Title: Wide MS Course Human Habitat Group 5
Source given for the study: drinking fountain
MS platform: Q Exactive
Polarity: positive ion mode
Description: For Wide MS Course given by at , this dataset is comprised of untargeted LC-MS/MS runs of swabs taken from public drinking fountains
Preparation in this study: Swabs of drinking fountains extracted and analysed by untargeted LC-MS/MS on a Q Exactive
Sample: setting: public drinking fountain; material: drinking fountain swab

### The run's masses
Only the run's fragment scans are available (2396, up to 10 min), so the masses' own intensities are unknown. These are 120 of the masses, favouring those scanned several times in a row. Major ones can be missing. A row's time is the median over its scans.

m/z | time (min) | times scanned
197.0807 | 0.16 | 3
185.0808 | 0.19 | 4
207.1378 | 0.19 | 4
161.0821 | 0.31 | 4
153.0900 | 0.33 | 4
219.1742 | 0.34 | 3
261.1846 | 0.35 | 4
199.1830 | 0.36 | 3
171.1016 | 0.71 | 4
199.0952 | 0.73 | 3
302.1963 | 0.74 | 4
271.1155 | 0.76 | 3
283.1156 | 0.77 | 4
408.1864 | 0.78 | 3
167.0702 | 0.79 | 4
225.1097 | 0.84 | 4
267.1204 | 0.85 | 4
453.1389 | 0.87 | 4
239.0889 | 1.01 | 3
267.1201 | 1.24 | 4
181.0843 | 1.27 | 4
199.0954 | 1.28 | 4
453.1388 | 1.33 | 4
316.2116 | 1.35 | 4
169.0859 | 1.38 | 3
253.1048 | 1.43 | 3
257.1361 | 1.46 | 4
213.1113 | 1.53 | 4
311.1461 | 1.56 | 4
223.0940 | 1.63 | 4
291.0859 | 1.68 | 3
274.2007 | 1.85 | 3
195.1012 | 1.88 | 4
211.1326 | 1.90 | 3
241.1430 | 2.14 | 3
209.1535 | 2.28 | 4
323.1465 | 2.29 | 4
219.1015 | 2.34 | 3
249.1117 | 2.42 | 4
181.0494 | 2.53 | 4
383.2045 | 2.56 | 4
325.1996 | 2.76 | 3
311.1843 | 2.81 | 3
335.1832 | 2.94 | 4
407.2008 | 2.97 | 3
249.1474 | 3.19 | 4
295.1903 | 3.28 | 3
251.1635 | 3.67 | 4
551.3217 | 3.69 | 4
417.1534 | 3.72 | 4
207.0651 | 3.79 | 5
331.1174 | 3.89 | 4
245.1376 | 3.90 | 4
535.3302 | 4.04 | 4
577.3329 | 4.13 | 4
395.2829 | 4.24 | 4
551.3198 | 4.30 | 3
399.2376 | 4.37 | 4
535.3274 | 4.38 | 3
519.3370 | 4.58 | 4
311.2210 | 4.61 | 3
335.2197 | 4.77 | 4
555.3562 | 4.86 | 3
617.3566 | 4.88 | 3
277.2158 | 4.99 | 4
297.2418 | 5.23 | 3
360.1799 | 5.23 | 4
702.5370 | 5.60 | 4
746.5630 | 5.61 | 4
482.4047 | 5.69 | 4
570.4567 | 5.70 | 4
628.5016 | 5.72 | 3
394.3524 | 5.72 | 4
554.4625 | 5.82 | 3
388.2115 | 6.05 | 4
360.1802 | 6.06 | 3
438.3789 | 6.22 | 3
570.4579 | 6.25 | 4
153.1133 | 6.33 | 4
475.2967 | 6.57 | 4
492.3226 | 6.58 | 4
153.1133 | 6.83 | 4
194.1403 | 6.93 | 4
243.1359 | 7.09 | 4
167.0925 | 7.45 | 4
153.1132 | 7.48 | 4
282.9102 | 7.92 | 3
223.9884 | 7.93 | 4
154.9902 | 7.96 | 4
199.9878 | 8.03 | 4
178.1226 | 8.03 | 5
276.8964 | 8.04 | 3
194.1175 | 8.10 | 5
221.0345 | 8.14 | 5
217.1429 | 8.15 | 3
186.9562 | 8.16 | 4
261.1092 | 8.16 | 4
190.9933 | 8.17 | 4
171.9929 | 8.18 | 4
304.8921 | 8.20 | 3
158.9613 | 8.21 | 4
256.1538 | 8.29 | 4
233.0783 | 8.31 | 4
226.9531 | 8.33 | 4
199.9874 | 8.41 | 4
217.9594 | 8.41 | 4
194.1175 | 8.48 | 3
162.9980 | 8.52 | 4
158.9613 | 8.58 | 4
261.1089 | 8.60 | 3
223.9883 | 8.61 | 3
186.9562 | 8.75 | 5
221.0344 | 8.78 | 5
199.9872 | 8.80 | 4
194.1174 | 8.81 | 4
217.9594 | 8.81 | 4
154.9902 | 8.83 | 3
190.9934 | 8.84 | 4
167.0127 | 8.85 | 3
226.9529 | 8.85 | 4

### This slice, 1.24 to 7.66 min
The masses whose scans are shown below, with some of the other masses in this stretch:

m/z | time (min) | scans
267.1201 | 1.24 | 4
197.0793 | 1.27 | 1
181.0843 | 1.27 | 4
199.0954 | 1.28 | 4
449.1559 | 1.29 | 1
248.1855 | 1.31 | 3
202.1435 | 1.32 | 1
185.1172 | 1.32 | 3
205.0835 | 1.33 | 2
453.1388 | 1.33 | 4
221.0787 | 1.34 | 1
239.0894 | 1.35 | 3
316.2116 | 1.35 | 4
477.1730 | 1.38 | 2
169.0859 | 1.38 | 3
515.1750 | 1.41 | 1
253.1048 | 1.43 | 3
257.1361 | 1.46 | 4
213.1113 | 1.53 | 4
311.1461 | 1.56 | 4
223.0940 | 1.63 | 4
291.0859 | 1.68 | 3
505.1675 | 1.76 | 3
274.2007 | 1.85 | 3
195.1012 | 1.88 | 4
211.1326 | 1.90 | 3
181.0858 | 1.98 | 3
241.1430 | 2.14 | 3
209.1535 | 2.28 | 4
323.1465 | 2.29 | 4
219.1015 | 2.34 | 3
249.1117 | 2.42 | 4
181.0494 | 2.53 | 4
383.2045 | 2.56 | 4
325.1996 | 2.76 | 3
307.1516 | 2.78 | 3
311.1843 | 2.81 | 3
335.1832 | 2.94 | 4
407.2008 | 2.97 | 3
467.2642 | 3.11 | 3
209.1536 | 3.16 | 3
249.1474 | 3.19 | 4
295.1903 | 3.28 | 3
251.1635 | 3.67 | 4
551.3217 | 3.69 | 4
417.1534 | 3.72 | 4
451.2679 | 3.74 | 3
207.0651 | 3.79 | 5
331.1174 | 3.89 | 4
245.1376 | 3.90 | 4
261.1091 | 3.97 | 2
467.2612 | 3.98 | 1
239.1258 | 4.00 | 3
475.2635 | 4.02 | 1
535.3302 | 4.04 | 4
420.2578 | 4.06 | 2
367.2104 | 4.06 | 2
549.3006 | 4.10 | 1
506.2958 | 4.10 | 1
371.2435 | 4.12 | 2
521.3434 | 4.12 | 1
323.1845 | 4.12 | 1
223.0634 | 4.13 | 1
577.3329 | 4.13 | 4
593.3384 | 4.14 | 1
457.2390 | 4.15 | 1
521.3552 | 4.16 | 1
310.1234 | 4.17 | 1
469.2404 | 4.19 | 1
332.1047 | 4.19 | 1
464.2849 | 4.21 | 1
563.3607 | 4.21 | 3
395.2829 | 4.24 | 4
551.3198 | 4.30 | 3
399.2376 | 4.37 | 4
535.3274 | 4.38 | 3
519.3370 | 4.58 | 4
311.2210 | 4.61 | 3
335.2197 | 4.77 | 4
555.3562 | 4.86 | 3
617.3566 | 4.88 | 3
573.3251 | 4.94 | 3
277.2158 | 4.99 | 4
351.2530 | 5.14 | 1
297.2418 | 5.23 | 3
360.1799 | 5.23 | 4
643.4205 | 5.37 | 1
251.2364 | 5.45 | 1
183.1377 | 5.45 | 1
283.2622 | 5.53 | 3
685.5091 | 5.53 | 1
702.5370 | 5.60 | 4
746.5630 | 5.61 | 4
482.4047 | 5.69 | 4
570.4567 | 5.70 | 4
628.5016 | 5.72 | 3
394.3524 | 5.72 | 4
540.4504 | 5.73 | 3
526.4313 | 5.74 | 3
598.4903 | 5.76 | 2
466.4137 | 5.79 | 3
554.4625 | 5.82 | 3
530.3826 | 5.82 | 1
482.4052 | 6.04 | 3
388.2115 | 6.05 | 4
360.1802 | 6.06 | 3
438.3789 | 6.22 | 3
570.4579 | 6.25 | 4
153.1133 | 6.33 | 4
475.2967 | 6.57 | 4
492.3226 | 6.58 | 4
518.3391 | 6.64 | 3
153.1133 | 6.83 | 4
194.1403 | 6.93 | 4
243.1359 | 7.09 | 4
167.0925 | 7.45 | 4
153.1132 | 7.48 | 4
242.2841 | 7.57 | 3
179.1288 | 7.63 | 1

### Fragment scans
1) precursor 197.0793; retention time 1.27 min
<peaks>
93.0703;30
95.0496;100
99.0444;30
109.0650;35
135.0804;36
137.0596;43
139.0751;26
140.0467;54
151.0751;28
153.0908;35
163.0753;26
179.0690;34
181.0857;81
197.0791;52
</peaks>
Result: Neutral losses: H2O to 179.0690, CH2O2 to 151.0751. By mass alone: 109.0650 C7H9O+, 99.0444 C5H7O2+, 95.0496 C6H7O+.

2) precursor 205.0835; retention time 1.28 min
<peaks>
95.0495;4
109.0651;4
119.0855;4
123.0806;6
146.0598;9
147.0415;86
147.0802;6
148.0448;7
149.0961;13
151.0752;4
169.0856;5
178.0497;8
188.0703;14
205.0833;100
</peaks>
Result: Ion formula probably C10H14NaO3+.
Fragment ions:
  95.0495 C6H7O+
  109.0651 C7H9O+
  119.0855 C9H11+
  147.0415 C7H8NaO2+
  147.0802 C10H11O+
  151.0752 C9H11O2+
  169.0856 C9H13O3+
  205.0833 C10H14NaO3+ (precursor)

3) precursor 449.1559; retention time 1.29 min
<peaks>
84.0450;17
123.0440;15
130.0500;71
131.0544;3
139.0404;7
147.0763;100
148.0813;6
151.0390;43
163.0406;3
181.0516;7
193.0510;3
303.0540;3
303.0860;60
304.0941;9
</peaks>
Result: Ion C21H25N2O9+, likely [M+H]+ of C21H24N2O9; structure open.
Fragment ions:
  84.0450 C4H6NO+
  123.0440 C7H7O2+
  130.0500 C5H8NO3+
  147.0763 C5H11N2O3+
  151.0390 C8H7O3+
  303.0860 C16H15O6+
Structure candidates for C21H24N2O9 [M+H]+, most likely first:
  NC(=O)CCC(NCc1c(O)cc(O)c2c1OC(c1ccc(O)c(O)c1)C(O)C2)C(=O)O (in silico) 0.15
  other 0.85

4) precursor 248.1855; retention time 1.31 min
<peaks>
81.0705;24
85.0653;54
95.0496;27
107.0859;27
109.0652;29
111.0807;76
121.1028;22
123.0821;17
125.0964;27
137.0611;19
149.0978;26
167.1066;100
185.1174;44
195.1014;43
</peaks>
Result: Ion C12H26NO4+, likely [M+NH4]+ of C12H22O4; structure open.
Fragment ions:
  81.0705 C6H9+
  85.0653 C5H9O+
  95.0496 C6H7O+
  107.0859 C8H11+
  109.0652 C7H9O+
  111.0807 C7H11O+
  167.1066 C10H15O2+
  185.1174 C10H17O3+

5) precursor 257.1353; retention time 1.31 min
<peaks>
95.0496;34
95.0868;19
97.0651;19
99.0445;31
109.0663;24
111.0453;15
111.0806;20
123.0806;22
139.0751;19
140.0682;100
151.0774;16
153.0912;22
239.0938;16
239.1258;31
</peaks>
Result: Neutral losses: H2O to 239.1258.

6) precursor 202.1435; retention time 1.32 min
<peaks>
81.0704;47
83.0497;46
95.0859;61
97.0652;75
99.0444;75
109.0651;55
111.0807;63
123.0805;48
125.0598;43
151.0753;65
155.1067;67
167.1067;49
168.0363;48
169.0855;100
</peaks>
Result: Ion formula probably C10H20NO3+.
Fragment ions:
  81.0704 C6H9+
  83.0497 C5H7O+
  95.0859 C7H11+
  97.0652 C6H9O+
  99.0444 C5H7O2+
  109.0651 C7H9O+
  111.0807 C7H11O+
  125.0598 C7H9O2+
  155.1067 C9H15O2+
  167.1067 C10H15O2+

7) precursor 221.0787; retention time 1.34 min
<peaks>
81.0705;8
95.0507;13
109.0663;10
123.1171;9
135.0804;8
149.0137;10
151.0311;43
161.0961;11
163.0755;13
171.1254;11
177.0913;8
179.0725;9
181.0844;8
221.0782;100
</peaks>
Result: Ion formula probably C10H14NaO4+. This scan alone may not settle the call.

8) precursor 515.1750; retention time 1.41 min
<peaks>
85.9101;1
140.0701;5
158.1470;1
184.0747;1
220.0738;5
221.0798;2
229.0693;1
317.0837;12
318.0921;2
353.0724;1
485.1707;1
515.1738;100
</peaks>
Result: Ion formula probably C21H32NaO13+. This scan alone may not settle the call.
Fragment ions:
  220.0738 C12H12O4+•
  317.0837 C11H18NaO9+
  353.0724 C12H17O12+
  515.1738 C21H32NaO13+ (precursor)

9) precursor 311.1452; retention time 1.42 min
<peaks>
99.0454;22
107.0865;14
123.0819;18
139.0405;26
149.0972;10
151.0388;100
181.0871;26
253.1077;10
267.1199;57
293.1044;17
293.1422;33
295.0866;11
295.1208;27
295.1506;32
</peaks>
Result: Unknown.

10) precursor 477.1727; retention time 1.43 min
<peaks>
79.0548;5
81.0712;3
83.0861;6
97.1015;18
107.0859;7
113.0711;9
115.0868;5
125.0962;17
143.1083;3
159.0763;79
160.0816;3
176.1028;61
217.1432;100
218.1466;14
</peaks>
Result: By mass alone: 159.0763 C6H11N2O3+, 113.0711 C5H9N2O+, 107.0859 C8H11+, 97.1015 C7H13+, 83.0861 C6H11+, 79.0548 C6H7+.

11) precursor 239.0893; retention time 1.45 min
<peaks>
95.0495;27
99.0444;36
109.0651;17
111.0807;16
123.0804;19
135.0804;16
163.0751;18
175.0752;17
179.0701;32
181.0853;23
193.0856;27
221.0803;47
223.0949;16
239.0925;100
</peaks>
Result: Ion formula probably C12H15O5+.
Fragment ions:
  95.0495 C6H7O+
  99.0444 C5H7O2+
  109.0651 C7H9O+
  111.0807 C7H11O+
  163.0751 C10H11O2+
  175.0752 C11H11O2+
  179.0701 C10H11O3+
  181.0853 C10H13O3+
  193.0856 C11H13O3+
  221.0803 C12H13O4+
  239.0925 C12H15O5+ (precursor)

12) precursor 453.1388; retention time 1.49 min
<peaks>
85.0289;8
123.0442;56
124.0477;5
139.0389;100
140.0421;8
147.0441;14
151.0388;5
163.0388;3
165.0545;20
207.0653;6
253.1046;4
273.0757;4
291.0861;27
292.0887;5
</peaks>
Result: Tentatively Catechin 7-O-glucopyranoside, OCC1OC(Oc2cc(O)c3c(c2)OC(c2ccc(O)c(O)c2)C(O)C3)C(O)C(O)C1O or a related isomer (C21H24O11, [M+H]+). Likely class: Flavonoids.
Fragment ions:
  85.0289 C4H5O2+
  123.0442 C7H7O2+
  139.0389 C7H7O3+
  147.0441 C9H7O2+
  151.0388 C8H7O3+
  165.0545 C9H9O3+
  207.0653 C11H11O4+
  273.0757 C15H13O5+
  291.0861 C15H15O6+

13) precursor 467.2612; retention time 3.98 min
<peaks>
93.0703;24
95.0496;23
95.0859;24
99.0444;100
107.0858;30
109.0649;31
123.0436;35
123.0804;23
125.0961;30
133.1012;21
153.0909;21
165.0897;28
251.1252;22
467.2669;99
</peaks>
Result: By mass alone: 123.0436 C7H7O2+, 109.0649 C7H9O+, 107.0858 C8H11+, 99.0444 C5H7O2+, 95.0859 C7H11+, 95.0496 C6H7O+, 93.0703 C7H9+. Ranked ion formulas (unconfirmed): C23H40NaO8+ 0.33.

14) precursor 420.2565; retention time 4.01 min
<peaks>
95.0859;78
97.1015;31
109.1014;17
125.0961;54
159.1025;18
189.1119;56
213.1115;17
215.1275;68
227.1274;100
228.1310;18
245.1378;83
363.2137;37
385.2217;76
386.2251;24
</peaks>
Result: By mass alone: 109.1014 C8H13+, 97.1015 C7H13+, 95.0859 C7H11+.

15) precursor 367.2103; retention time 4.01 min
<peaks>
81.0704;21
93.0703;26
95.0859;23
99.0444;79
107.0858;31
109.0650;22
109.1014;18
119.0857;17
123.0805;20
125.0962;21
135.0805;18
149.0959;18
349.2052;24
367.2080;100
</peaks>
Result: By mass alone: 119.0857 C9H11+, 109.1014 C8H13+, 109.0650 C7H9O+, 107.0858 C8H11+, 99.0444 C5H7O2+, 95.0859 C7H11+, 93.0703 C7H9+, 81.0704 C6H9+. Ranked ion formulas (unconfirmed): C20H31O6+ 0.40. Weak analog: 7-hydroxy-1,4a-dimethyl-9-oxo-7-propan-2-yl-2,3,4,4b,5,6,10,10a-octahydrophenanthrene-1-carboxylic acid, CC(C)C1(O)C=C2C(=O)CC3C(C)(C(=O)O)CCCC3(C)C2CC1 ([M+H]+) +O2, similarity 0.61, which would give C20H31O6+.

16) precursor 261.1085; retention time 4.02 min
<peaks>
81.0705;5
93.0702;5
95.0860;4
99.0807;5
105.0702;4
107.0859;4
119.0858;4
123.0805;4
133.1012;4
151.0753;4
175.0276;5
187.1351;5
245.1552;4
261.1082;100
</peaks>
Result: Ion formula probably C13H18NaO4+. This scan alone may not settle the call.
Fragment ions:
  81.0705 C6H9+
  93.0702 C7H9+
  95.0860 C7H11+
  99.0807 C6H11O+
  105.0702 C8H9+
  107.0859 C8H11+
  119.0858 C9H11+
  151.0753 C9H11O2+
  261.1082 C13H18NaO4+ (precursor)

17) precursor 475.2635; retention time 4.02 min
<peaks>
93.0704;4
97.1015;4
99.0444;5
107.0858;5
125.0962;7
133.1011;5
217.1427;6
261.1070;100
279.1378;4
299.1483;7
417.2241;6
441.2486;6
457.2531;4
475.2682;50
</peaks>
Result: By mass alone: 107.0858 C8H11+, 99.0444 C5H7O2+.

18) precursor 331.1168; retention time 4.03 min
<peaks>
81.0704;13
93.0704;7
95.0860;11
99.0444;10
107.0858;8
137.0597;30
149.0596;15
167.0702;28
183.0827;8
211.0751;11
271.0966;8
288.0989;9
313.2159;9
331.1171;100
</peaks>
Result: Ion C18H19O6+, likely [M+H]+ of C18H18O6; structure open.
Fragment ions:
  81.0704 C6H9+
  93.0704 C7H9+
  95.0860 C7H11+
  99.0444 C5H7O2+
  107.0858 C8H11+
  137.0597 C8H9O2+
  149.0596 C9H9O2+
  167.0702 C9H11O3+
  211.0751 C14H11O2+
  271.0966 C16H15O4+
  288.0989 C16H16O5+•
  331.1171 C18H19O6+ (precursor)

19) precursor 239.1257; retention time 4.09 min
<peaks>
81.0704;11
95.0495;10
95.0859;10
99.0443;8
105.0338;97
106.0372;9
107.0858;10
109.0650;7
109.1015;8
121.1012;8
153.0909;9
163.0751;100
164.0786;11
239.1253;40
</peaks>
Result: Ion C11H20NaO4+, likely [M+Na]+ of C11H20O4; structure open. This ion alone may not settle the call.
Fragment ions:
  81.0704 C6H9+
  95.0495 C6H7O+
  95.0859 C7H11+
  99.0443 C5H7O2+
  105.0338 C7H5O+
  107.0858 C8H11+
  109.0650 C7H9O+
  109.1015 C8H13+
  239.1253 C11H20NaO4+ (precursor)

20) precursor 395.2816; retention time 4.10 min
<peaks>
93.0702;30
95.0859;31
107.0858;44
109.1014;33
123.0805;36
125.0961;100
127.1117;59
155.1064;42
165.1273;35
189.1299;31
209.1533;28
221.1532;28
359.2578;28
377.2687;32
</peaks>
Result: By mass alone: 165.1273 C11H17O+, 155.1064 C9H15O2+, 127.1117 C8H15O+, 109.1014 C8H13+, 107.0858 C8H11+, 95.0859 C7H11+, 93.0702 C7H9+. Ranked ion formulas (unconfirmed): C22H40N2O2P+ 0.10; C20H43O5S+ 0.08.

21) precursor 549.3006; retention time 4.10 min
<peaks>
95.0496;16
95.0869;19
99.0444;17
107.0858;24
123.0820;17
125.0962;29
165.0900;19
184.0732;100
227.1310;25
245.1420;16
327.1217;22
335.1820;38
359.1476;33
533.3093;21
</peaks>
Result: By mass alone: 107.0858 C8H11+, 99.0444 C5H7O2+, 95.0496 C6H7O+.

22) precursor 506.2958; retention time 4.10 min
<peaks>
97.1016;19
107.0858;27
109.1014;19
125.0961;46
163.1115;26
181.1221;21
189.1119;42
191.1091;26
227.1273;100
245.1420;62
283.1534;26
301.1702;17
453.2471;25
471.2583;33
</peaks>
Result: Ion formula probably C24H44NO10+.
Fragment ions:
  97.1016 C7H13+
  107.0858 C8H11+
  109.1014 C8H13+
  163.1115 C11H15O+
  181.1221 C11H17O2+
  189.1119 C9H17O4+
  227.1273 C12H19O4+
  283.1534 C15H23O5+
  453.2471 C24H37O8+
  471.2583 C24H39O9+

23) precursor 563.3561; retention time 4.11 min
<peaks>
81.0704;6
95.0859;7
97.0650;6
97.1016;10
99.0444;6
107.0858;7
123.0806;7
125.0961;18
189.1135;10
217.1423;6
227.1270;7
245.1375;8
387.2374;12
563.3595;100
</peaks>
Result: By mass alone: 107.0858 C8H11+, 99.0444 C5H7O2+, 97.1016 C7H13+, 97.0650 C6H9O+, 95.0859 C7H11+, 81.0704 C6H9+.

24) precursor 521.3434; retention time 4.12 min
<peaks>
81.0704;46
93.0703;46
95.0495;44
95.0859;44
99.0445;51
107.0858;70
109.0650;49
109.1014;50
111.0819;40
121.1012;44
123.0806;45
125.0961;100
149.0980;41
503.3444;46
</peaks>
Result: By mass alone: 109.1014 C8H13+, 109.0650 C7H9O+, 107.0858 C8H11+, 99.0445 C5H7O2+, 95.0859 C7H11+, 95.0495 C6H7O+, 93.0703 C7H9+, 81.0704 C6H9+. Ranked ion formulas (unconfirmed): C25H49N2O9+ 0.17; C28H50NaO7+ 0.09.

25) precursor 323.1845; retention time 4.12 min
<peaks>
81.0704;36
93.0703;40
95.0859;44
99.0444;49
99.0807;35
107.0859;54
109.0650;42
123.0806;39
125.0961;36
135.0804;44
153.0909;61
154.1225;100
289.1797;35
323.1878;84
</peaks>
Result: By mass alone: 154.1225 C9H16NO+, 109.0650 C7H9O+, 107.0859 C8H11+, 99.0807 C6H11O+, 99.0444 C5H7O2+, 95.0859 C7H11+, 93.0703 C7H9+, 81.0704 C6H9+.

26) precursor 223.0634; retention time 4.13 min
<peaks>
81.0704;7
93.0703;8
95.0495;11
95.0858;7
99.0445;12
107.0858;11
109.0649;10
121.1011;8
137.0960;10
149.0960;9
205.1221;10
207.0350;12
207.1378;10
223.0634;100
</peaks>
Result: Reads as inorganic or metal-containing ion. This scan alone may not settle the call.

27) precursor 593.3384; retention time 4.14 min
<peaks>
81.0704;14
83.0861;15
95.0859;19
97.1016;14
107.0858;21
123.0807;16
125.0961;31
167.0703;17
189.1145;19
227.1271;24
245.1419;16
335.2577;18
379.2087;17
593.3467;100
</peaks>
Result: By mass alone: 107.0858 C8H11+, 97.1016 C7H13+, 95.0859 C7H11+, 81.0704 C6H9+.

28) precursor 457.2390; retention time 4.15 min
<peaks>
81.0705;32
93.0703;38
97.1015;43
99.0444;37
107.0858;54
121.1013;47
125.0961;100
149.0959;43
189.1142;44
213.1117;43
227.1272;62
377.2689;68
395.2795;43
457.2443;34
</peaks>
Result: By mass alone: 107.0858 C8H11+, 99.0444 C5H7O2+, 97.1015 C7H13+, 93.0703 C7H9+.

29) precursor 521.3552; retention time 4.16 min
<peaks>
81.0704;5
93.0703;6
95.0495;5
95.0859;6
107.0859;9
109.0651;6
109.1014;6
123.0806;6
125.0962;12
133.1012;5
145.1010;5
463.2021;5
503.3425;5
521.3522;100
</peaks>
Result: By mass alone: 145.1010 C11H13+, 109.1014 C8H13+, 109.0651 C7H9O+, 107.0859 C8H11+, 95.0859 C7H11+, 95.0495 C6H7O+, 93.0703 C7H9+.

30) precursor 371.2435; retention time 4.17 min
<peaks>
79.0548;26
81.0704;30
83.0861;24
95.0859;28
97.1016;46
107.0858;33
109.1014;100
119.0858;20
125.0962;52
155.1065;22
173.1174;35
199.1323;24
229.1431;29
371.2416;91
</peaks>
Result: Ranked ion formulas (unconfirmed): C20H35O6+ 0.74; C21H31N4O2+ 0.21. Top candidate: [M+H]+ of C20H34O6. Under C20H35O6+: peaks explained: 229.1431 C12H21O4+, 199.1323 C11H19O3+, 173.1174 C9H17O3+, 155.1065 C9H15O2+, 119.0858 C9H11+, 109.1014 C8H13+, 107.0858 C8H11+, 97.1016 C7H13+, 95.0859 C7H11+, 83.0861 C6H11+, 81.0704 C6H9+, 79.0548 C6H7+. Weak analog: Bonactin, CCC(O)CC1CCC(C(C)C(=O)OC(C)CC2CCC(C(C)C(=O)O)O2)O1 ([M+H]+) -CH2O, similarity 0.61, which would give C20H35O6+.

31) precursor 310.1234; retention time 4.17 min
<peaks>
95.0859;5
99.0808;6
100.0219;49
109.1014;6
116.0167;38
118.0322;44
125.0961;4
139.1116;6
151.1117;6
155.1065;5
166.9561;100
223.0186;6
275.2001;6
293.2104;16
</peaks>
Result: By mass alone: 151.1117 C10H15O+, 139.1116 C9H15O+, 109.1014 C8H13+, 99.0808 C6H11O+, 95.0859 C7H11+.

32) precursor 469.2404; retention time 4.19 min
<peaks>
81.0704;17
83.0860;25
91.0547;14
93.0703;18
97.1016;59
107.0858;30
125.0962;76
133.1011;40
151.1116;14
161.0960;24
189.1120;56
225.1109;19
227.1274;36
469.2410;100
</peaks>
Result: Ion formula probably C22H38NaO9+.
Fragment ions:
  81.0704 C6H9+
  83.0860 C6H11+
  91.0547 C7H7+
  93.0703 C7H9+
  97.1016 C7H13+
  107.0858 C8H11+
  151.1116 C10H15O+
  161.0960 C11H13O+
  189.1120 C9H17O4+
  227.1274 C12H19O4+
  469.2410 C22H38NaO9+ (precursor)

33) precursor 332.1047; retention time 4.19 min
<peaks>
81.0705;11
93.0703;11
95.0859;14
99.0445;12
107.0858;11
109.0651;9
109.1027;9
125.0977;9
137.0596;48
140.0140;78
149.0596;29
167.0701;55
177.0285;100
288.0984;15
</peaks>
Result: By mass alone: 109.0651 C7H9O+, 107.0858 C8H11+, 99.0445 C5H7O2+, 95.0859 C7H11+, 93.0703 C7H9+.

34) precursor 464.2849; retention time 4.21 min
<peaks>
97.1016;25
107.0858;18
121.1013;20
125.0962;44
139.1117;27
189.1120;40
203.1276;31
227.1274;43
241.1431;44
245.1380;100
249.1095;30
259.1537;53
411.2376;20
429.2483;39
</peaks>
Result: Ion formula probably C22H42NO9+.
Fragment ions:
  97.1016 C7H13+
  107.0858 C8H11+
  139.1117 C9H15O+
  189.1120 C9H17O4+
  203.1276 C10H19O4+
  227.1274 C12H19O4+
  241.1431 C13H21O4+
  245.1380 C12H21O5+
  259.1537 C13H23O5+
  411.2376 C22H35O7+
  429.2483 C22H37O8+

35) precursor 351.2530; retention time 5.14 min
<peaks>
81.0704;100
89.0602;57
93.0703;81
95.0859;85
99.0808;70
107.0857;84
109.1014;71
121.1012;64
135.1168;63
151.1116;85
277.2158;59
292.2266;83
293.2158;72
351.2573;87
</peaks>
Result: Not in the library, but it fragments like FA 18:3;O offset by +56.0262 = +C3H4O. Ion C21H35O4+, neutral C21H34O4. Treat the relationship as a lead only.
Fragment ions:
  81.0704 C6H9+
  93.0703 C7H9+
  95.0859 C7H11+
  99.0808 C6H11O+
  107.0857 C8H11+
  109.1014 C8H13+
  135.1168 C10H15+
  151.1116 C10H15O+
  277.2158 C18H29O2+

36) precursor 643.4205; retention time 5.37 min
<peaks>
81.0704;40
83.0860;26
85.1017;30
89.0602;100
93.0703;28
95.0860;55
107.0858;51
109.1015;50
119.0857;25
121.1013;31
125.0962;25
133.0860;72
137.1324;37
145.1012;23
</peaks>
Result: Formula only (level 4): C38H58O8, [M+H]+.
Fragment ions:
  81.0704 C6H9+
  83.0860 C6H11+
  85.1017 C6H13+
  93.0703 C7H9+
  95.0860 C7H11+
  107.0858 C8H11+
  109.1015 C8H13+
  119.0857 C9H11+
  137.1324 C10H17+
  145.1012 C11H13+

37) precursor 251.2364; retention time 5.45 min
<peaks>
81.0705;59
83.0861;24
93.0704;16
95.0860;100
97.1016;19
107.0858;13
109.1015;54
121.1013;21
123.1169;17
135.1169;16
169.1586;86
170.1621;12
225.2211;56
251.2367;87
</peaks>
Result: Ion formula C17H31O+; adduct and structure open.
Fragment ions:
  81.0705 C6H9+
  83.0861 C6H11+
  93.0704 C7H9+
  95.0860 C7H11+
  97.1016 C7H13+
  107.0858 C8H11+
  109.1015 C8H13+
  123.1169 C9H15+
  135.1169 C10H15+
  169.1586 C11H21O+
  225.2211 C15H29O+
  251.2367 C17H31O+ (precursor)

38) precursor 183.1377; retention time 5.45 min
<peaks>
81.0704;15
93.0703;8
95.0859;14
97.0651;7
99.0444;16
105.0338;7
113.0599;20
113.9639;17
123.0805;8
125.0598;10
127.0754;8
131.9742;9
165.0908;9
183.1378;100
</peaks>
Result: Ion C11H19O2+, likely [M+H]+ of C11H18O2; structure open.
Fragment ions:
  81.0704 C6H9+
  93.0703 C7H9+
  95.0859 C7H11+
  97.0651 C6H9O+
  99.0444 C5H7O2+
  113.0599 C6H9O2+
  125.0598 C7H9O2+
  127.0754 C7H11O2+
  183.1378 C11H19O2+ (precursor)

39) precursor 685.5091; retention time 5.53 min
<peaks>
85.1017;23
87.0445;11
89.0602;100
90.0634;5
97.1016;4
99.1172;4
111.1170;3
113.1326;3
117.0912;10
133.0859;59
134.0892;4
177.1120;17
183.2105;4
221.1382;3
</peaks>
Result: Ion formula C35H73O12+; adduct and structure open. This ion alone may not settle the call.
Fragment ions:
  85.1017 C6H13+
  87.0445 C4H7O2+
  89.0602 C4H9O2+
  117.0912 C6H13O2+
  177.1120 C8H17O4+

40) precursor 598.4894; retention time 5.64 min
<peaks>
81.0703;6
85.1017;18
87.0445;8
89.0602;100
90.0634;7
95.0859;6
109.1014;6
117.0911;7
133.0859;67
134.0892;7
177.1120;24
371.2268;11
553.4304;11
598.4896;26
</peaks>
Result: Ion C31H68NO9+, likely [M+NH4]+ of C31H64O9; structure open.
Fragment ions:
  81.0703 C6H9+
  85.1017 C6H13+
  87.0445 C4H7O2+
  95.0859 C7H11+
  109.1014 C8H13+
  117.0911 C6H13O2+
  371.2268 C16H35O9+
  553.4304 C29H61O9+
  598.4896 C31H68NO9+ (precursor)
Structure candidates for C31H64O9 [M+NH4]+, most likely first:
  CCCCCCCCCCCCCCCOCCOCCOCCOCCOCCOCCOCCOCCO 0.54
  other 0.46

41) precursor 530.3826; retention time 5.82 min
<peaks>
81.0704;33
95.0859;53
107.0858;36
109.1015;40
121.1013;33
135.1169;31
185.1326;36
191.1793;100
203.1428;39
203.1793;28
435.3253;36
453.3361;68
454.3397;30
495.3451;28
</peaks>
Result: Ion C32H52NO5+, likely [M+NH4]+ of C32H48O5; structure open.
Fragment ions:
  81.0704 C6H9+
  95.0859 C7H11+
  107.0858 C8H11+
  109.1015 C8H13+
  135.1169 C10H15+
  185.1326 C14H17+
  191.1793 C14H23+
  203.1428 C14H19O+
  203.1793 C15H23+
  435.3253 C30H43O2+
  453.3361 C30H45O3+
  495.3451 C32H47O4+

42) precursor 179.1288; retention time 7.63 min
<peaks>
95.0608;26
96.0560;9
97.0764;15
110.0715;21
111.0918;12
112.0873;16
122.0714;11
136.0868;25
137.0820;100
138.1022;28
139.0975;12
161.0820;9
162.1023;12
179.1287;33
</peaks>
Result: Ion formula C9H15N4+; adduct and structure open.
Fragment ions:
  95.0608 C5H7N2+
  96.0560 C4H6N3+
  97.0764 C5H9N2+
  110.0715 C5H8N3+
  111.0918 C6H11N2+
  112.0873 C5H10N3+
  122.0714 C6H8N3+
  136.0868 C7H10N3+
  137.0820 C6H9N4+
  138.1022 C7H12N3+
  139.0975 C6H11N4+
  162.1023 C9H12N3+
  179.1287 C9H15N4+ (precursor)

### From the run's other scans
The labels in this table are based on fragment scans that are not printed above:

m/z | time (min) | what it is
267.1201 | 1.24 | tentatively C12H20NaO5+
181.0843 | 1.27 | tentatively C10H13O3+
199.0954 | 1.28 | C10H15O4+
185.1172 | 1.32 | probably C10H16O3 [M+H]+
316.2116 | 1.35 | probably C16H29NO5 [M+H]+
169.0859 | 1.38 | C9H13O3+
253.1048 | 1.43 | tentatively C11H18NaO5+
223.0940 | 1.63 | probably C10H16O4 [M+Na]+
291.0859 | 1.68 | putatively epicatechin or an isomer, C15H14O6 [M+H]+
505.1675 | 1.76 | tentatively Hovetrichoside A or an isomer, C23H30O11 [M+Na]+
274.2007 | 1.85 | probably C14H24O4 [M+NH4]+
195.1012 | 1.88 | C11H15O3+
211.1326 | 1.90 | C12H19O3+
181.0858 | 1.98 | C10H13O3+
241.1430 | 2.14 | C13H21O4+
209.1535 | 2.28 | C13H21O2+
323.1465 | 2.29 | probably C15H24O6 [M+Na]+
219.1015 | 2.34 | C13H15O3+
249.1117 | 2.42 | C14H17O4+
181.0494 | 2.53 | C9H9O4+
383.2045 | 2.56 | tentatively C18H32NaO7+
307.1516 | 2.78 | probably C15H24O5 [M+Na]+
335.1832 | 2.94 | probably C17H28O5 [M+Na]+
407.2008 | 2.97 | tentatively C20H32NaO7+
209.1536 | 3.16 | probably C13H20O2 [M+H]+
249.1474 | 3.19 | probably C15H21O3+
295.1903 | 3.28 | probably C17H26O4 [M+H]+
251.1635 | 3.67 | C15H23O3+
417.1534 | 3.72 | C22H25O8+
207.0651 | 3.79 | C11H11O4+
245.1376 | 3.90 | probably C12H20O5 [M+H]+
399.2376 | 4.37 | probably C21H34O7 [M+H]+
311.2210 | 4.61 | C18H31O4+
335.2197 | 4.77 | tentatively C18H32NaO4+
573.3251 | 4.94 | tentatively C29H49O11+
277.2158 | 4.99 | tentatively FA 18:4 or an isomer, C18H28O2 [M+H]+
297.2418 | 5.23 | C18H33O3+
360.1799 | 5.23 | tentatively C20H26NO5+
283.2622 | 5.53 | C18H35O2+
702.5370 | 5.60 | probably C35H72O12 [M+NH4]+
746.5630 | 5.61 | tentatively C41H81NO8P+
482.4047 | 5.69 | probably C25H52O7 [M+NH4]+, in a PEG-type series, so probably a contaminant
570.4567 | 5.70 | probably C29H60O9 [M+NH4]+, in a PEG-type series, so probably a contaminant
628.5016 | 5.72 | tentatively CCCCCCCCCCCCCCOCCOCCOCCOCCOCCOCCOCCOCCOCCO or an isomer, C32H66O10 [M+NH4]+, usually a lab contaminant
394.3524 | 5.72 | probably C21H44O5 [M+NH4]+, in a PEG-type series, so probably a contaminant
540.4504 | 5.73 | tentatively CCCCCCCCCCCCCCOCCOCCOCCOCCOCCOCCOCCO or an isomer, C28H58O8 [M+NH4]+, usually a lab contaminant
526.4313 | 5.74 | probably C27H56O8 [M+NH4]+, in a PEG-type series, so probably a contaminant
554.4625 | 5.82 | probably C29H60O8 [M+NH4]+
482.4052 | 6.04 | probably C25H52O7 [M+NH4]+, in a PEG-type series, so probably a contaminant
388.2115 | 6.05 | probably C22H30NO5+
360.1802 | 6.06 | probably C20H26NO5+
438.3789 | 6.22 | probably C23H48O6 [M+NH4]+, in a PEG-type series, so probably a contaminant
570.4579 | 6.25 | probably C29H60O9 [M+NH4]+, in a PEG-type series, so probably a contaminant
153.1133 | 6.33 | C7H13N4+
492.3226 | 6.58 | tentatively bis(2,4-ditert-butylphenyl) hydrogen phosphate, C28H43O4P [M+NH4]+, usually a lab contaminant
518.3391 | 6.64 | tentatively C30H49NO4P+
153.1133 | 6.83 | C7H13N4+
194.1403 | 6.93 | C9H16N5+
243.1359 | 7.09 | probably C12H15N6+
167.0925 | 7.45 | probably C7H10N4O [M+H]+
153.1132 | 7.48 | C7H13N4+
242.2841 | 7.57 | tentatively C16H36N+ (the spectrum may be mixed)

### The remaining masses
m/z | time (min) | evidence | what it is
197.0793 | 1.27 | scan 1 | unassigned
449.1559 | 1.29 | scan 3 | probably C21H24N2O9 [M+H]+
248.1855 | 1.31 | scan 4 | probably C12H22O4 [M+NH4]+
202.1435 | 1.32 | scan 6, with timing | probably [M+NH4]+ of the molecule that gives 185.1172 (C10H16O3)
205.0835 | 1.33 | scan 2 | tentatively C10H14NaO3+
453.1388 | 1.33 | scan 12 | tentatively Catechin 7-O-glucopyranoside or an isomer, C21H24O11 [M+H]+
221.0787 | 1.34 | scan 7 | tentatively C10H14NaO4+
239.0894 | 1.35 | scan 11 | tentatively C12H15O5+
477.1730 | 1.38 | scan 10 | unassigned
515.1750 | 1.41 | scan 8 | tentatively C21H32NaO13+
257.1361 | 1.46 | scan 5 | unassigned
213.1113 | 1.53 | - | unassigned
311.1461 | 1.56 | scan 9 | unassigned
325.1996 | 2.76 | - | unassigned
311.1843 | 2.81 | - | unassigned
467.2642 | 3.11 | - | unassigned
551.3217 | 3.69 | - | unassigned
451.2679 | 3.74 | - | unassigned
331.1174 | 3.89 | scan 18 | probably C18H18O6 [M+H]+
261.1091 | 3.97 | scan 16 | tentatively C13H18NaO4+
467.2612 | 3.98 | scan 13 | unassigned
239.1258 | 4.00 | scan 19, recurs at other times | probably C11H20O4 [M+Na]+ (perhaps background, or a peak's tail)
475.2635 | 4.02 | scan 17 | unassigned
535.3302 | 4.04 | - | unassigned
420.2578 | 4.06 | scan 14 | unassigned
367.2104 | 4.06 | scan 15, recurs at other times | unassigned (perhaps background, or a peak's tail)
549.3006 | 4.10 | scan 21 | unassigned
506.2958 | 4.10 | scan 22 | tentatively C24H44NO10+
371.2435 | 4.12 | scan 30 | unassigned
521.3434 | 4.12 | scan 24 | unassigned
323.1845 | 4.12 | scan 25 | unassigned
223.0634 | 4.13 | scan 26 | probably an inorganic or metal-containing ion
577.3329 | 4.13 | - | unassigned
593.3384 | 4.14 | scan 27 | unassigned
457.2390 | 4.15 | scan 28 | unassigned
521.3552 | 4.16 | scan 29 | unassigned
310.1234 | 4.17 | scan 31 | unassigned
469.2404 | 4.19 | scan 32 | tentatively C22H38NaO9+
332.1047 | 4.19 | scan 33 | unassigned
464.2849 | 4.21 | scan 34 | tentatively C22H42NO9+
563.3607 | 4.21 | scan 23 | unassigned
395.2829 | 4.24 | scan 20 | unassigned
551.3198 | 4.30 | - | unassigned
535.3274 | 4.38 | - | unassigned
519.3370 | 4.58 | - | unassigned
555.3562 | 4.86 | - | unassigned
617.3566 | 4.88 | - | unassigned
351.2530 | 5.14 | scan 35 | C21H35O4+
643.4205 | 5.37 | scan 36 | probably C38H58O8 [M+H]+
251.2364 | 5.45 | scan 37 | C17H31O+
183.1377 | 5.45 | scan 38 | probably C11H18O2 [M+H]+
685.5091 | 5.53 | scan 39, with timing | probably [M+H]+ of the molecule that gives 702.5370 (C35H72O12)
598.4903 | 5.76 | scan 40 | probably C31H64O9 [M+NH4]+
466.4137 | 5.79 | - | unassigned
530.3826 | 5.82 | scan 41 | probably C32H48O5 [M+NH4]+
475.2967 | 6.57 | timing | probably [M+H]+ of the molecule that gives 492.3226 (C28H43O4P), usually a lab contaminant
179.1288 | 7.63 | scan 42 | C9H15N4+

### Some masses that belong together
- At 1.32 min, 2 masses probably come from one molecule, C10H16O3: 185.1172 [M+H]+ and 202.1435 [M+NH4]+.
- At 5.60 min, 2 masses probably come from one molecule, C35H72O12: 702.5370 [M+NH4]+ and 685.5091 [M+H]+.
- At 6.58 min, 2 masses probably come from one molecule, tentatively bis(2,4-ditert-butylphenyl) hydrogen phosphate (C28H43O4P), usually a lab contaminant: 492.3226 [M+NH4]+ and 475.2967 [M+H]+.